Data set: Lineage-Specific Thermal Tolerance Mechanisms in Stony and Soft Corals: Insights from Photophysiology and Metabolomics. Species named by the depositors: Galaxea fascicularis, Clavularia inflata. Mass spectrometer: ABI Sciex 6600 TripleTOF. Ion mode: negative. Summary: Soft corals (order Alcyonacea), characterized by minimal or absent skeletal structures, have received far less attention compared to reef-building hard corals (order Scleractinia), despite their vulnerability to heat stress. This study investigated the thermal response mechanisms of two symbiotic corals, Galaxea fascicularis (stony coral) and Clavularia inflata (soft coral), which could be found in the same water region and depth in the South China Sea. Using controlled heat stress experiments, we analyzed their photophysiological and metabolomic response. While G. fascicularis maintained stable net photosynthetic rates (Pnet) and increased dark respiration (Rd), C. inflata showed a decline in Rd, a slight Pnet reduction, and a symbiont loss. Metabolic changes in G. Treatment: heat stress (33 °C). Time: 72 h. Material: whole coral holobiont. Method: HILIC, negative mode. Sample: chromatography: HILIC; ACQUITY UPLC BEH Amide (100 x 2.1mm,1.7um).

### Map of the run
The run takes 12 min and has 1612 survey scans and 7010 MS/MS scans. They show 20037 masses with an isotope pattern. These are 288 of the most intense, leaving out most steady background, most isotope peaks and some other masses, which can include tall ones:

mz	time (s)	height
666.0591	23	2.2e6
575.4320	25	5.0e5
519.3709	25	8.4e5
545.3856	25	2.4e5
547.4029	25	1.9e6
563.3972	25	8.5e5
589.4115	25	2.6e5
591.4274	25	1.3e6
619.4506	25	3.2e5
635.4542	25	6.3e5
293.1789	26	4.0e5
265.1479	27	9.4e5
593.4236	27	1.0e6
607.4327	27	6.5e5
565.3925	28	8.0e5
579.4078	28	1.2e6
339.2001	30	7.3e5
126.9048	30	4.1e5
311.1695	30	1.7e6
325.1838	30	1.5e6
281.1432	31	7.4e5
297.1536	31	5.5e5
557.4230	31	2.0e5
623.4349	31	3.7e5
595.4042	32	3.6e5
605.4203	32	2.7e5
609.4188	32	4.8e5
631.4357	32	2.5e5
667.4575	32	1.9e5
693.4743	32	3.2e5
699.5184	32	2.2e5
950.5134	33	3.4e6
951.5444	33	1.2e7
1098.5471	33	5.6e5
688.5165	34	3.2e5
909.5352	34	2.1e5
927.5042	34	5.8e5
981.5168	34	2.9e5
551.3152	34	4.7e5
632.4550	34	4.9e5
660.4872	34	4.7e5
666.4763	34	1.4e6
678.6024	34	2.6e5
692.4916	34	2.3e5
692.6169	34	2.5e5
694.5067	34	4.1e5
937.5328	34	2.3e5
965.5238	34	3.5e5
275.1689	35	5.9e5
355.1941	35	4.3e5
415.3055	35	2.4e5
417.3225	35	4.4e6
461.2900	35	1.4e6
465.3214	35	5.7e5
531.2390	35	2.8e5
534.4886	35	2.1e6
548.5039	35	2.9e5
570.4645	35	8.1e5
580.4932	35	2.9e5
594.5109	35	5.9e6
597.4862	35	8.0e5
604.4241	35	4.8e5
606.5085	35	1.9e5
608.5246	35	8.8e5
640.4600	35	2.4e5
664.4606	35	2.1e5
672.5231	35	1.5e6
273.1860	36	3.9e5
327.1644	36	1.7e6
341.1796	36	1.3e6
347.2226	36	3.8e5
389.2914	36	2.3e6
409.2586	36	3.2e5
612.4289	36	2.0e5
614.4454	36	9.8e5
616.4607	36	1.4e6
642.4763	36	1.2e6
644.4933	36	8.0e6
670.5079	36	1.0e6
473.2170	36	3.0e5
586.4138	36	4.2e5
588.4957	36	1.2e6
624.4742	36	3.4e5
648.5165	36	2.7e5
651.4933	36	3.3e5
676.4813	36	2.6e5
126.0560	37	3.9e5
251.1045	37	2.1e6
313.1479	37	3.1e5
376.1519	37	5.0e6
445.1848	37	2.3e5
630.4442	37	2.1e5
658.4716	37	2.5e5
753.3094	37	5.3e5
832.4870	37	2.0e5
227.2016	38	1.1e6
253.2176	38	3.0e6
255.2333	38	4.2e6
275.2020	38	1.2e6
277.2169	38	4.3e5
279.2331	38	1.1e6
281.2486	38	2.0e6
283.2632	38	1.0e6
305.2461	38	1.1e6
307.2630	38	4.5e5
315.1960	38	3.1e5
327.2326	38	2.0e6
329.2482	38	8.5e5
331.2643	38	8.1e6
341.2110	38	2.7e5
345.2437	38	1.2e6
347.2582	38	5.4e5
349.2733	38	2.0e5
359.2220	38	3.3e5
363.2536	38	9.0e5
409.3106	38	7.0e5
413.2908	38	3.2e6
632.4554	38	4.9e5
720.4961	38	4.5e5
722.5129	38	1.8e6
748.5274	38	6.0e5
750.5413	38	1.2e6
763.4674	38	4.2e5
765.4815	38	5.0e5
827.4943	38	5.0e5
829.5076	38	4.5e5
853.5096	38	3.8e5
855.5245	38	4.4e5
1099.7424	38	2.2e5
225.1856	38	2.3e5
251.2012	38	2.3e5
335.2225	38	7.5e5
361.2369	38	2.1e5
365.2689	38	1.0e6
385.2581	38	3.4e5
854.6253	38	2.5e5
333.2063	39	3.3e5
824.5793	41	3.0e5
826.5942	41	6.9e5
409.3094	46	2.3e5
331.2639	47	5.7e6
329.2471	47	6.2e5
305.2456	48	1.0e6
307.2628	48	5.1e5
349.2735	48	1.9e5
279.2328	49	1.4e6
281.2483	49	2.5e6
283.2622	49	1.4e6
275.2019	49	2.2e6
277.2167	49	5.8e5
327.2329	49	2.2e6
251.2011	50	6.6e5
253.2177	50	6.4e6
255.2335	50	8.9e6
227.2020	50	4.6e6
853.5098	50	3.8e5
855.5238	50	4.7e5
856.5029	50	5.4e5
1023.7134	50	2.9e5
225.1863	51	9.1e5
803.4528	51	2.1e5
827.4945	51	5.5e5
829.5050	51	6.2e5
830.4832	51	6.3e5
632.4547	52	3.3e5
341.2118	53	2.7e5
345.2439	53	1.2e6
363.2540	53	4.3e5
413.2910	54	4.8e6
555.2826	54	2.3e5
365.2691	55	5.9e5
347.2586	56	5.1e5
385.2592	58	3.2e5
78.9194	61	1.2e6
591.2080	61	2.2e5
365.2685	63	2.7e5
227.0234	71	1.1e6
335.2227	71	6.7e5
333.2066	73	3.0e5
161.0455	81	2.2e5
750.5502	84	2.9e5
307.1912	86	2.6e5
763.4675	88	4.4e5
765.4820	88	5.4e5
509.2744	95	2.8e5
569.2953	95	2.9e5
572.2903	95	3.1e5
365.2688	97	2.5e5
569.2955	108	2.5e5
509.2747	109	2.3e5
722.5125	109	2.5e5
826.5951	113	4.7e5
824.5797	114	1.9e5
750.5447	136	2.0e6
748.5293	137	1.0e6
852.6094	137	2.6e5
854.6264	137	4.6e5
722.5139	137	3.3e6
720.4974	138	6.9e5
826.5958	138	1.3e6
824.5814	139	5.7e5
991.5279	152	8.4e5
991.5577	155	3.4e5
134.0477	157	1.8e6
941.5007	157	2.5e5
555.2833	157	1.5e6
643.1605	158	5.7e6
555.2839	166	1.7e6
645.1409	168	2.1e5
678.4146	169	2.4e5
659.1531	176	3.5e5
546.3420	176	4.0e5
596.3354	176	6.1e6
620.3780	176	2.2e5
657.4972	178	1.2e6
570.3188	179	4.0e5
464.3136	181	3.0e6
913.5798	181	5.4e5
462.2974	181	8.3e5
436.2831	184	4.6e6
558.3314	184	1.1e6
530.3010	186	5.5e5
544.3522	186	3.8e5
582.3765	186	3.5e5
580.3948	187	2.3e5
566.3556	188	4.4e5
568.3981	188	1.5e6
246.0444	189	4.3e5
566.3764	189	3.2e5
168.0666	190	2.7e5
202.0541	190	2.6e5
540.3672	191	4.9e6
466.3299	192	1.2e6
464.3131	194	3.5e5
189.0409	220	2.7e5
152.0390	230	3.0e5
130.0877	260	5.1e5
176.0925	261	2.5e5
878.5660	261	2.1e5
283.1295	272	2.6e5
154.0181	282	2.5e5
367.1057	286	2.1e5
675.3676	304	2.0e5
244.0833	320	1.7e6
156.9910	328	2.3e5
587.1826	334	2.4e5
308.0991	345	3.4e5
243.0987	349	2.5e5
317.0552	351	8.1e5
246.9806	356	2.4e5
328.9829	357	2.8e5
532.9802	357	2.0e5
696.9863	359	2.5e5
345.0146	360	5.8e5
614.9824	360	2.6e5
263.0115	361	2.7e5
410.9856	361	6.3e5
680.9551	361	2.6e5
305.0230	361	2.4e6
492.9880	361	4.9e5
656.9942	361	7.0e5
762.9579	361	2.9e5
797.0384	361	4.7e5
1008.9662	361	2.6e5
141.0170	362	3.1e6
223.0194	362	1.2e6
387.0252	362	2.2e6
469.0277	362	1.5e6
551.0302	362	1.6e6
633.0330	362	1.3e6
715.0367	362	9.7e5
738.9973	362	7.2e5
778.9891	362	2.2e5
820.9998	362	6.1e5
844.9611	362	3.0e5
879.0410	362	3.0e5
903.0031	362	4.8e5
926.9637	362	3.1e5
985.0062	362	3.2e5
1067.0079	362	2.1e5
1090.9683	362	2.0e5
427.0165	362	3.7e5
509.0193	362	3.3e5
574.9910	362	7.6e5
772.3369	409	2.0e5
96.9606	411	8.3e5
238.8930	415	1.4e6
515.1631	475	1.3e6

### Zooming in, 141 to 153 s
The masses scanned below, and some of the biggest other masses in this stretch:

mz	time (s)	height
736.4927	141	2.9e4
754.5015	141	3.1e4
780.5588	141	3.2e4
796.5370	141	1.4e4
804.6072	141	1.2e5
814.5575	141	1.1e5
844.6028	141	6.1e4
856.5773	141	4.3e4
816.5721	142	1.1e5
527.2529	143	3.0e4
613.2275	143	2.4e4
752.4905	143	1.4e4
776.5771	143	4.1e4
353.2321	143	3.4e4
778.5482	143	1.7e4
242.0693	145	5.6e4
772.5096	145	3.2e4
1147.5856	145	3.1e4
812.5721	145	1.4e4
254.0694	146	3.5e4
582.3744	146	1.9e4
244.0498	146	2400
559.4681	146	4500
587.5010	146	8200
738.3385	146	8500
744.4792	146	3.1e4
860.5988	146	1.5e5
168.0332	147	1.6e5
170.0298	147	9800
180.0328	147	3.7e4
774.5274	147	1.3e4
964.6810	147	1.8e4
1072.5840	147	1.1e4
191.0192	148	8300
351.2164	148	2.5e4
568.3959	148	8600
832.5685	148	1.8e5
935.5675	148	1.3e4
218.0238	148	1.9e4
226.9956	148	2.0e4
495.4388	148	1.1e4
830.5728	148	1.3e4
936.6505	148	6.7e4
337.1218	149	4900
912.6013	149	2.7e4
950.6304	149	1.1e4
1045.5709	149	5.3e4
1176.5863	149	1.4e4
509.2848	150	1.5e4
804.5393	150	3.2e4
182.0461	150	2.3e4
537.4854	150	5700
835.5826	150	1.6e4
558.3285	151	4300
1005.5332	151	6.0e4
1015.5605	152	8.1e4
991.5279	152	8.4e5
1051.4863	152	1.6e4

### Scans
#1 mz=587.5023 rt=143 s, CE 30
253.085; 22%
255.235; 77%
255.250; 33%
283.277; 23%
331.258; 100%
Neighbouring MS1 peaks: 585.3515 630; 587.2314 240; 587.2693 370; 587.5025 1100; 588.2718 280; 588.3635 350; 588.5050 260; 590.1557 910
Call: The ion is C38H67O4-. A better scan would help confirm this.

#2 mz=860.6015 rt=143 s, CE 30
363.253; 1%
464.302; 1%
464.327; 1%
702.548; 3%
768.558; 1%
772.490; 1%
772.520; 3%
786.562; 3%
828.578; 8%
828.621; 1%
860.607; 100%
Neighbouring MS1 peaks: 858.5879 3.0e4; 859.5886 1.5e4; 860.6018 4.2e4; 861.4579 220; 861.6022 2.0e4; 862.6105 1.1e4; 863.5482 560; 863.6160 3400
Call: Tentative composition C46H87NO11P-. Another ion of the same compound would help confirm this.
Peak assignments: 363.253: C22H35O4-; 464.302: C26H42NO6-; 772.490: C41H73O11P-•; 772.520: C42H77O10P-•; 786.562: C43H81NO9P- (C3H6O2 lost); 828.578: C45H83NO10P- (CH4O lost); 860.607: precursor

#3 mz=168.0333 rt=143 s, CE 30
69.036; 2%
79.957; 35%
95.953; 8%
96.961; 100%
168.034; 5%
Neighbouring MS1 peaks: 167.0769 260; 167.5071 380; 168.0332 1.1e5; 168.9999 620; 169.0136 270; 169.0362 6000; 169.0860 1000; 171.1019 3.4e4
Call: C4H10NO4S-; most likely C4H11NO4S as [M-H]-. No structure assigned. Class: Organic sulfuric acids and derivatives.
Structure candidates for C4H11NO4S [M-H]-, most likely first: [2-(dimethylamino)ethoxy]sulfonic acid, CN(C)CCOS(=O)(=O)O: 18%; 2-(ethylamino)ethyl hydrogen sulfate, CCNCCOS(=O)(=O)O: 7%; (2-amino-2-methylpropyl) hydrogen sulfate, CC(C)(N)COS(=O)(=O)O: 3%; not listed: 72%
Peak assignments: 96.961: HO4S- (C4H9N lost); 168.034: precursor

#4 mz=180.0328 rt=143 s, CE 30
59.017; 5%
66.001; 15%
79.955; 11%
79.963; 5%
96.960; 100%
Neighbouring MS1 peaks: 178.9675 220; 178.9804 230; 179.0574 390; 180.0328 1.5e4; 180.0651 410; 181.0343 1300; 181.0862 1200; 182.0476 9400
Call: C5H10NO4S-; most likely C5H11NO4S as [M-H]-. No structure assigned.
Peak assignments: 96.960: HO4S- (C5H9N lost)

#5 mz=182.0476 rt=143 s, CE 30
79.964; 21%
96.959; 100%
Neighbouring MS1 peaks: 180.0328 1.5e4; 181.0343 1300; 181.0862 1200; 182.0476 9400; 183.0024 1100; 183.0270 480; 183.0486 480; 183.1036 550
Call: C5H12NO4S-; most likely C5H13NO4S as [M-H]-. No structure assigned. A better scan would help confirm this.
Peak assignments: 96.959: HO4S- (C5H11N lost)

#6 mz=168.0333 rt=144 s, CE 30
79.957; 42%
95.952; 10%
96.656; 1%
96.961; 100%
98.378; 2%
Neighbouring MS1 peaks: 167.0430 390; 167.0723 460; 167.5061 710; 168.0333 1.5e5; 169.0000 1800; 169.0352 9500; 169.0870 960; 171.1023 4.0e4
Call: C4H10NO4S-; most likely C4H11NO4S as [M-H]-. No structure assigned.
Structure candidates for C4H11NO4S [M-H]-, most likely first: [2-(dimethylamino)ethoxy]sulfonic acid, CN(C)CCOS(=O)(=O)O: 18%; 2-(ethylamino)ethyl hydrogen sulfate, CCNCCOS(=O)(=O)O: 7%; (2-amino-2-methylpropyl) hydrogen sulfate, CC(C)(N)COS(=O)(=O)O: 3%; not listed: 72%
Peak assignments: 96.961: HO4S- (C4H9N lost)

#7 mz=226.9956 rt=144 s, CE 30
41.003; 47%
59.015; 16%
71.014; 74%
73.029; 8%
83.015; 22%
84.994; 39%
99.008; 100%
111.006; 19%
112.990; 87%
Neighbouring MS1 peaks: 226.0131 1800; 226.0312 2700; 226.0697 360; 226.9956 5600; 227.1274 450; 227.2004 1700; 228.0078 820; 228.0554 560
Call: Tentative composition C6H8ClO7-.
Structure candidates for C6H8O7 [M+Cl]-, most likely first: 5-[(1S)-1,2-dihydroxyethyl]-3,4,5-trihydroxyfuran-2-one, O=C1OC(O)(C(O)CO)C(O)=C1O: 9%; O=C1OC(C(O)CO)C(O)=C1OO: 6%; not listed: 85%
Peak assignments: 41.003: C2HO-; 59.015: C2H3O2-; 71.014: C3H3O2-; 73.029: C3H5O2-; 84.994: C3HO3-; 99.008: C4H3O3-

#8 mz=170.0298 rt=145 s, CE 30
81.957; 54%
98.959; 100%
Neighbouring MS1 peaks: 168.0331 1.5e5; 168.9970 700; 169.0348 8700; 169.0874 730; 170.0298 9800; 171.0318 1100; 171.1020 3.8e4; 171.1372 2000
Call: The ion is C4H10NO4S-. The selected precursor is its M+2 isotope peak.

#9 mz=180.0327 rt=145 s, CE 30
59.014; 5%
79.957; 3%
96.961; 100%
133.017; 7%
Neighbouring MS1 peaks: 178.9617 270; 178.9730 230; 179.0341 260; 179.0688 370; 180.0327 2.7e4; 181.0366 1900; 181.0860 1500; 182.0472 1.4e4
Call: Tentative composition C5H10NO4S-. A better scan would help confirm this.
Peak assignments: 59.014: C2H3O2-; 96.961: HO4S- (C5H9N lost)

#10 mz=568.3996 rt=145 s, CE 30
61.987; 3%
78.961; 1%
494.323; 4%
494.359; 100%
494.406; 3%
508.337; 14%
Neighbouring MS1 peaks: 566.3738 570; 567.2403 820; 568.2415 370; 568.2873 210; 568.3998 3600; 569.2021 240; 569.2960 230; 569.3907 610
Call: C28H59NO8P-; most likely C26H56NO6P as [M+CH3COO]-. No structure assigned. Class: Glycerophospholipids. A better scan would help confirm this.
Peak assignments: 494.323: C24H49NO7P- (C4H10O lost); 494.359: C25H53NO6P- (C3H6O2 lost)

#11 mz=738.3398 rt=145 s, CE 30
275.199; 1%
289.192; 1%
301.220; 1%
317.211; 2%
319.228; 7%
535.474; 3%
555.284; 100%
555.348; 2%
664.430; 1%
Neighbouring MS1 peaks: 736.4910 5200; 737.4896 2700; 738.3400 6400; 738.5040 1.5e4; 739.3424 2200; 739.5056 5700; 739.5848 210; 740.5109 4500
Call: Unknown. The spectrum may be mixed.

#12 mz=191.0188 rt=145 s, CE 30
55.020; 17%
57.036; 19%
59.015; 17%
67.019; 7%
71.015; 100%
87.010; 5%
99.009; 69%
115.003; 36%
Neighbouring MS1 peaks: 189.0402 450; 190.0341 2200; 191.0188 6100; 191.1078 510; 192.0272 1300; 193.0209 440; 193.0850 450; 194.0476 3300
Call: C6H7O7-; most likely C6H8O7 as [M-H]-. No structure assigned.
Structure candidates for C6H8O7 [M-H]-, most likely first: Citric acid, O=C(O)CC(O)(CC(=O)O)C(=O)O: 14%; 3,5,6-trihydroxy-4-oxooxane-2-carboxylic acid, O=C1C(O)C(O)OC(C(=O)O)C1O: 12%; Isocitric acid, O=C(O)CC(C(=O)O)C(O)C(=O)O: 10%; Glucaro-1,4-lactone, O=C1OC(C(O)C(=O)O)C(O)C1O: 8%; not listed: 56%
Peak assignments: 55.020: C3H3O-; 67.019: C4H3O-; 71.015: C3H3O2-; 99.009: C4H3O3- (C2H4O4 lost); 115.003: C4H3O4- (C2H4O3 lost)

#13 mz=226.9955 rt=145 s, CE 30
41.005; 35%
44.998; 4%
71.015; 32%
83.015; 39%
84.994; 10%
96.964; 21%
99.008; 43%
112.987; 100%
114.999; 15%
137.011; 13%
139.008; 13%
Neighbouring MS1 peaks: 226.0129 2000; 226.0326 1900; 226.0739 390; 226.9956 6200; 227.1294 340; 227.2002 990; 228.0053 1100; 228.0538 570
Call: C6H8ClO7-; most likely C6H8O7 as [M+Cl]-. No structure assigned. Another ion of the same compound would help confirm this.
Peak assignments: 83.015: C4H3O2-; 99.008: C4H3O3-; 112.987: C4HO4-

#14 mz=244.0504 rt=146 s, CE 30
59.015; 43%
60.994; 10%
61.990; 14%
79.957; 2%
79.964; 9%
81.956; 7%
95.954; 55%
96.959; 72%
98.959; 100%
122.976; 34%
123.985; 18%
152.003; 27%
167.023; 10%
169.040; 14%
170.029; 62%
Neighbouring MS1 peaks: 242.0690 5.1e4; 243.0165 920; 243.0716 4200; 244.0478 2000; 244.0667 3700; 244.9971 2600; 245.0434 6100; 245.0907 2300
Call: Likely inorganic or metal-containing ion. The spectrum may be mixed.

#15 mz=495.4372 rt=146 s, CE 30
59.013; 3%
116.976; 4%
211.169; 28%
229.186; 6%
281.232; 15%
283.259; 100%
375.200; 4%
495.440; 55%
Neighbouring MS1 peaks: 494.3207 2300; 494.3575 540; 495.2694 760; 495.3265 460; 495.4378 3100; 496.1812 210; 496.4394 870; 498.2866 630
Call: Tentative composition C31H59O4-. A better scan would help confirm this. Much of the strong signal is not assigned to this ion.

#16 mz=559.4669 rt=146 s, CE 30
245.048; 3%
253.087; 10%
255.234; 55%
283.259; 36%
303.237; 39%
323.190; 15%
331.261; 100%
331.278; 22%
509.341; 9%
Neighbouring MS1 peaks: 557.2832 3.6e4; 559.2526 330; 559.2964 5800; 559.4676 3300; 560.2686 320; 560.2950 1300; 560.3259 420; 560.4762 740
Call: Tentatively Hexadecanoyl-8-hydroxyoctadecanoate ester, CCCCCCCCCCCCCCCC(=O)OC(CCCCCCCCCC)CCCCCCC(=O)O or a related isomer (C34H66O4, [M+Na-2H]-). Class: Fatty Acyls. Another ion of the same compound would help confirm this. The spectrum may be mixed.
Peak assignments: 255.234: C16H31O2-; 331.261: C20H36NaO2-

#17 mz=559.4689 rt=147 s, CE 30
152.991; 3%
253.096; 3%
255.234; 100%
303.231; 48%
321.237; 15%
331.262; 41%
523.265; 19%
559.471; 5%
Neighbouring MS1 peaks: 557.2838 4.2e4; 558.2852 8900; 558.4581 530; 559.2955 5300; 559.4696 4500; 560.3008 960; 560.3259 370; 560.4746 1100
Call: The ion is C36H63O4-. A better scan would help confirm this. The spectrum may be mixed.
Peak assignments: 255.234: C16H31O2-; 303.231: C20H31O2-; 331.262: C22H35O2-; 559.471: precursor

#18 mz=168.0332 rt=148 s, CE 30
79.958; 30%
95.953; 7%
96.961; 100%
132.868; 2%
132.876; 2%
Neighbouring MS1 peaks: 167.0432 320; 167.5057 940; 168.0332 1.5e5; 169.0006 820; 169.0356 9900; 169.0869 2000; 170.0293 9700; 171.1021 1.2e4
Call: C4H10NO4S-; most likely C4H11NO4S as [M-H]-. No structure assigned. Class: Organic sulfuric acids and derivatives.
Structure candidates for C4H11NO4S [M-H]-, most likely first: [2-(dimethylamino)ethoxy]sulfonic acid, CN(C)CCOS(=O)(=O)O: 18%; 2-(ethylamino)ethyl hydrogen sulfate, CCNCCOS(=O)(=O)O: 7%; (2-amino-2-methylpropyl) hydrogen sulfate, CC(C)(N)COS(=O)(=O)O: 3%; not listed: 72%
Peak assignments: 96.961: HO4S- (C4H9N lost)

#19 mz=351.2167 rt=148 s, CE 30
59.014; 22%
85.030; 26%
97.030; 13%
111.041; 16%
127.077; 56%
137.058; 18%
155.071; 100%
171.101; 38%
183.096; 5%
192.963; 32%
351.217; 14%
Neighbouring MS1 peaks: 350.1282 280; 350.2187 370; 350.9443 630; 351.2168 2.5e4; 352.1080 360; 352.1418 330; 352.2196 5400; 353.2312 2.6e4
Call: The ion is C20H31O5-.
Peak assignments: 59.014: C2H3O2-; 85.030: C4H5O2-; 97.030: C5H5O2-; 127.077: C7H11O2-; 155.071: C8H11O3-; 351.217: precursor

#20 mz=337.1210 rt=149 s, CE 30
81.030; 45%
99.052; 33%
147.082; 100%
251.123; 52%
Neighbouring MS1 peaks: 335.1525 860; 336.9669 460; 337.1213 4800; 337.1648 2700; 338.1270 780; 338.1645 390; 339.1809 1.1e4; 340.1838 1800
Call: Tentatively N-acetyl-methionyl-phenylalanine, CSCCC(NC(C)=O)C(=O)NC(Cc1ccccc1)C(=O)O or a related isomer (C16H22N2O4S, [M-H]-). Class: Carboxylic acids and derivatives. A better scan would help confirm this.
Peak assignments: 147.082: C10H11O-; 251.123: C13H19N2OS- (C3H2O3 lost)

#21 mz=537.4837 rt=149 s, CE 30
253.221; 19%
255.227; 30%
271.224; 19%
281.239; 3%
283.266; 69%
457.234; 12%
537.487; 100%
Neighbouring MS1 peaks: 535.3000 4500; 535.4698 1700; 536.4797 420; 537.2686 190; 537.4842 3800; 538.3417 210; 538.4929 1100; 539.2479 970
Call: The ion is C34H65O4-. A better scan would help confirm this.

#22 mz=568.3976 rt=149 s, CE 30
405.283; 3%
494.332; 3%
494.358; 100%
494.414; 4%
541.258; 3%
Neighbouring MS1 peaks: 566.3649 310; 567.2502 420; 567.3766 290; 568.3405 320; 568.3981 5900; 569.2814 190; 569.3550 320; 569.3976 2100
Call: C28H59NO8P-; most likely C26H56NO6P as [M+CH3COO]-. No structure assigned. A better scan would help confirm this.
Peak assignments: 494.358: C25H53NO6P- (C3H6O2 lost)

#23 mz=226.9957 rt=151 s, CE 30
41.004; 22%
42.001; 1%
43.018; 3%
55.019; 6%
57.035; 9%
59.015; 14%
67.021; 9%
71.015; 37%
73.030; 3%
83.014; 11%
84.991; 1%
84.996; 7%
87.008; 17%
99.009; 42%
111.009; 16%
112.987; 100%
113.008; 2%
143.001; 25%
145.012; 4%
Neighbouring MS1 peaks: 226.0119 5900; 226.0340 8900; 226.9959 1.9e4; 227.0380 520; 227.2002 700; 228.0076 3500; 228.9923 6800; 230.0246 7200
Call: C6H8ClO7-; most likely C6H8O7 as [M+Cl]-. No structure assigned. Another ion of the same compound would help confirm this.
Peak assignments: 41.004: C2HO-; 55.019: C3H3O-; 57.035: C3H5O-; 59.015: C2H3O2-; 71.015: C3H3O2-; 83.014: C4H3O2-; 87.008: C3H3O3-; 99.009: C4H3O3-; 111.009: C5H3O3-

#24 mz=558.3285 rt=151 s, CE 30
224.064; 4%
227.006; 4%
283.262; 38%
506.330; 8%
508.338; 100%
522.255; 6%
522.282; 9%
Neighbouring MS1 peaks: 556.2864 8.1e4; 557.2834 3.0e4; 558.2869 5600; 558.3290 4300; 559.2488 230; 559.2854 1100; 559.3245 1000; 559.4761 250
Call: Tentatively the lipid LPC 18:0 (C26H54NO7P, [M+Cl]-). A better scan would help confirm this. The spectrum may be mixed.

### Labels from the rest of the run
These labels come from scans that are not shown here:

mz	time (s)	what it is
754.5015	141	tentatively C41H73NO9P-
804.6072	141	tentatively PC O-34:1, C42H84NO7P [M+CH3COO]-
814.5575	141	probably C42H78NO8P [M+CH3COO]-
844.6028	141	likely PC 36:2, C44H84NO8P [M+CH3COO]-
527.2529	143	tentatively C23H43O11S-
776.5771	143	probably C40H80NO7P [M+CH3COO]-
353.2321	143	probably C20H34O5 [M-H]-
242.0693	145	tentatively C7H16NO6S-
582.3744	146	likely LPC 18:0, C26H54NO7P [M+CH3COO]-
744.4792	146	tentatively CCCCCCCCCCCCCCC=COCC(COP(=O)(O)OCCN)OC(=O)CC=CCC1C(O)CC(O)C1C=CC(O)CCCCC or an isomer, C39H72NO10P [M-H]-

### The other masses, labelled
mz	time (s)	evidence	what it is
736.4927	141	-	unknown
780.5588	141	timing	probably [M+Cl]- of the molecule that gives 804.6072 (tentatively PC O-34:1)
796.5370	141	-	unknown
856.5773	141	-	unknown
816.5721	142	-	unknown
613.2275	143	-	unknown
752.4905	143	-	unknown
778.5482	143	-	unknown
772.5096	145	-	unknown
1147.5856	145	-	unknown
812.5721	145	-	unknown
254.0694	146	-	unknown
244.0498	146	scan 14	probably an inorganic or metal-containing ion
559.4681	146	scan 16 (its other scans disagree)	tentatively Hexadecanoyl-8-hydroxyoctadecanoate ester or an isomer, C34H66O4 [M+Na-2H]- (the spectrum may be mixed)
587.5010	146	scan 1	probably C38H67O4-
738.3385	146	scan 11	unknown
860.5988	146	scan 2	tentatively C46H87NO11P-
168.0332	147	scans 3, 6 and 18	probably C4H11NO4S [M-H]-
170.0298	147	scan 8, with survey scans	probably an isotope peak of 168.0332
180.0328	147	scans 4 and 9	probably C5H11NO4S [M-H]-
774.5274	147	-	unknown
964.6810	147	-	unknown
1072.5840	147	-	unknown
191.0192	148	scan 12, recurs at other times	probably C6H8O7 [M-H]- (perhaps background, or a peak's tail)
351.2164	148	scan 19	C20H31O5-
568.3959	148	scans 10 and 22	probably C26H56NO6P [M+CH3COO]-
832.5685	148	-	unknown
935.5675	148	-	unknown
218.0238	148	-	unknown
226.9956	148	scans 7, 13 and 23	probably C6H8O7 [M+Cl]-
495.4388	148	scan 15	tentatively C31H59O4- (the spectrum may be mixed)
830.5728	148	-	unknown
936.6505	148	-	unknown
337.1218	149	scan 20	tentatively N-acetyl-methionyl-phenylalanine or an isomer, C16H22N2O4S [M-H]-
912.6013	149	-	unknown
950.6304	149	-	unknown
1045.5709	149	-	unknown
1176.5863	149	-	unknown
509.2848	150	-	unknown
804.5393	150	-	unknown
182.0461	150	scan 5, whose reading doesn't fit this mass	unknown
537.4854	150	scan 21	probably C34H65O4-
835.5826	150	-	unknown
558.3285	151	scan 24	tentatively LPC 18:0, C26H54NO7P [M+Cl]- (the spectrum may be mixed)
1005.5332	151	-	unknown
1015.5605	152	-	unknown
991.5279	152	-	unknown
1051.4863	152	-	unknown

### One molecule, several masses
- At 141 s, 2 masses probably come from one molecule, tentatively PC O-34:1 (C42H84NO7P): 804.6072 [M+CH3COO]- and 780.5588 [M+Cl]-.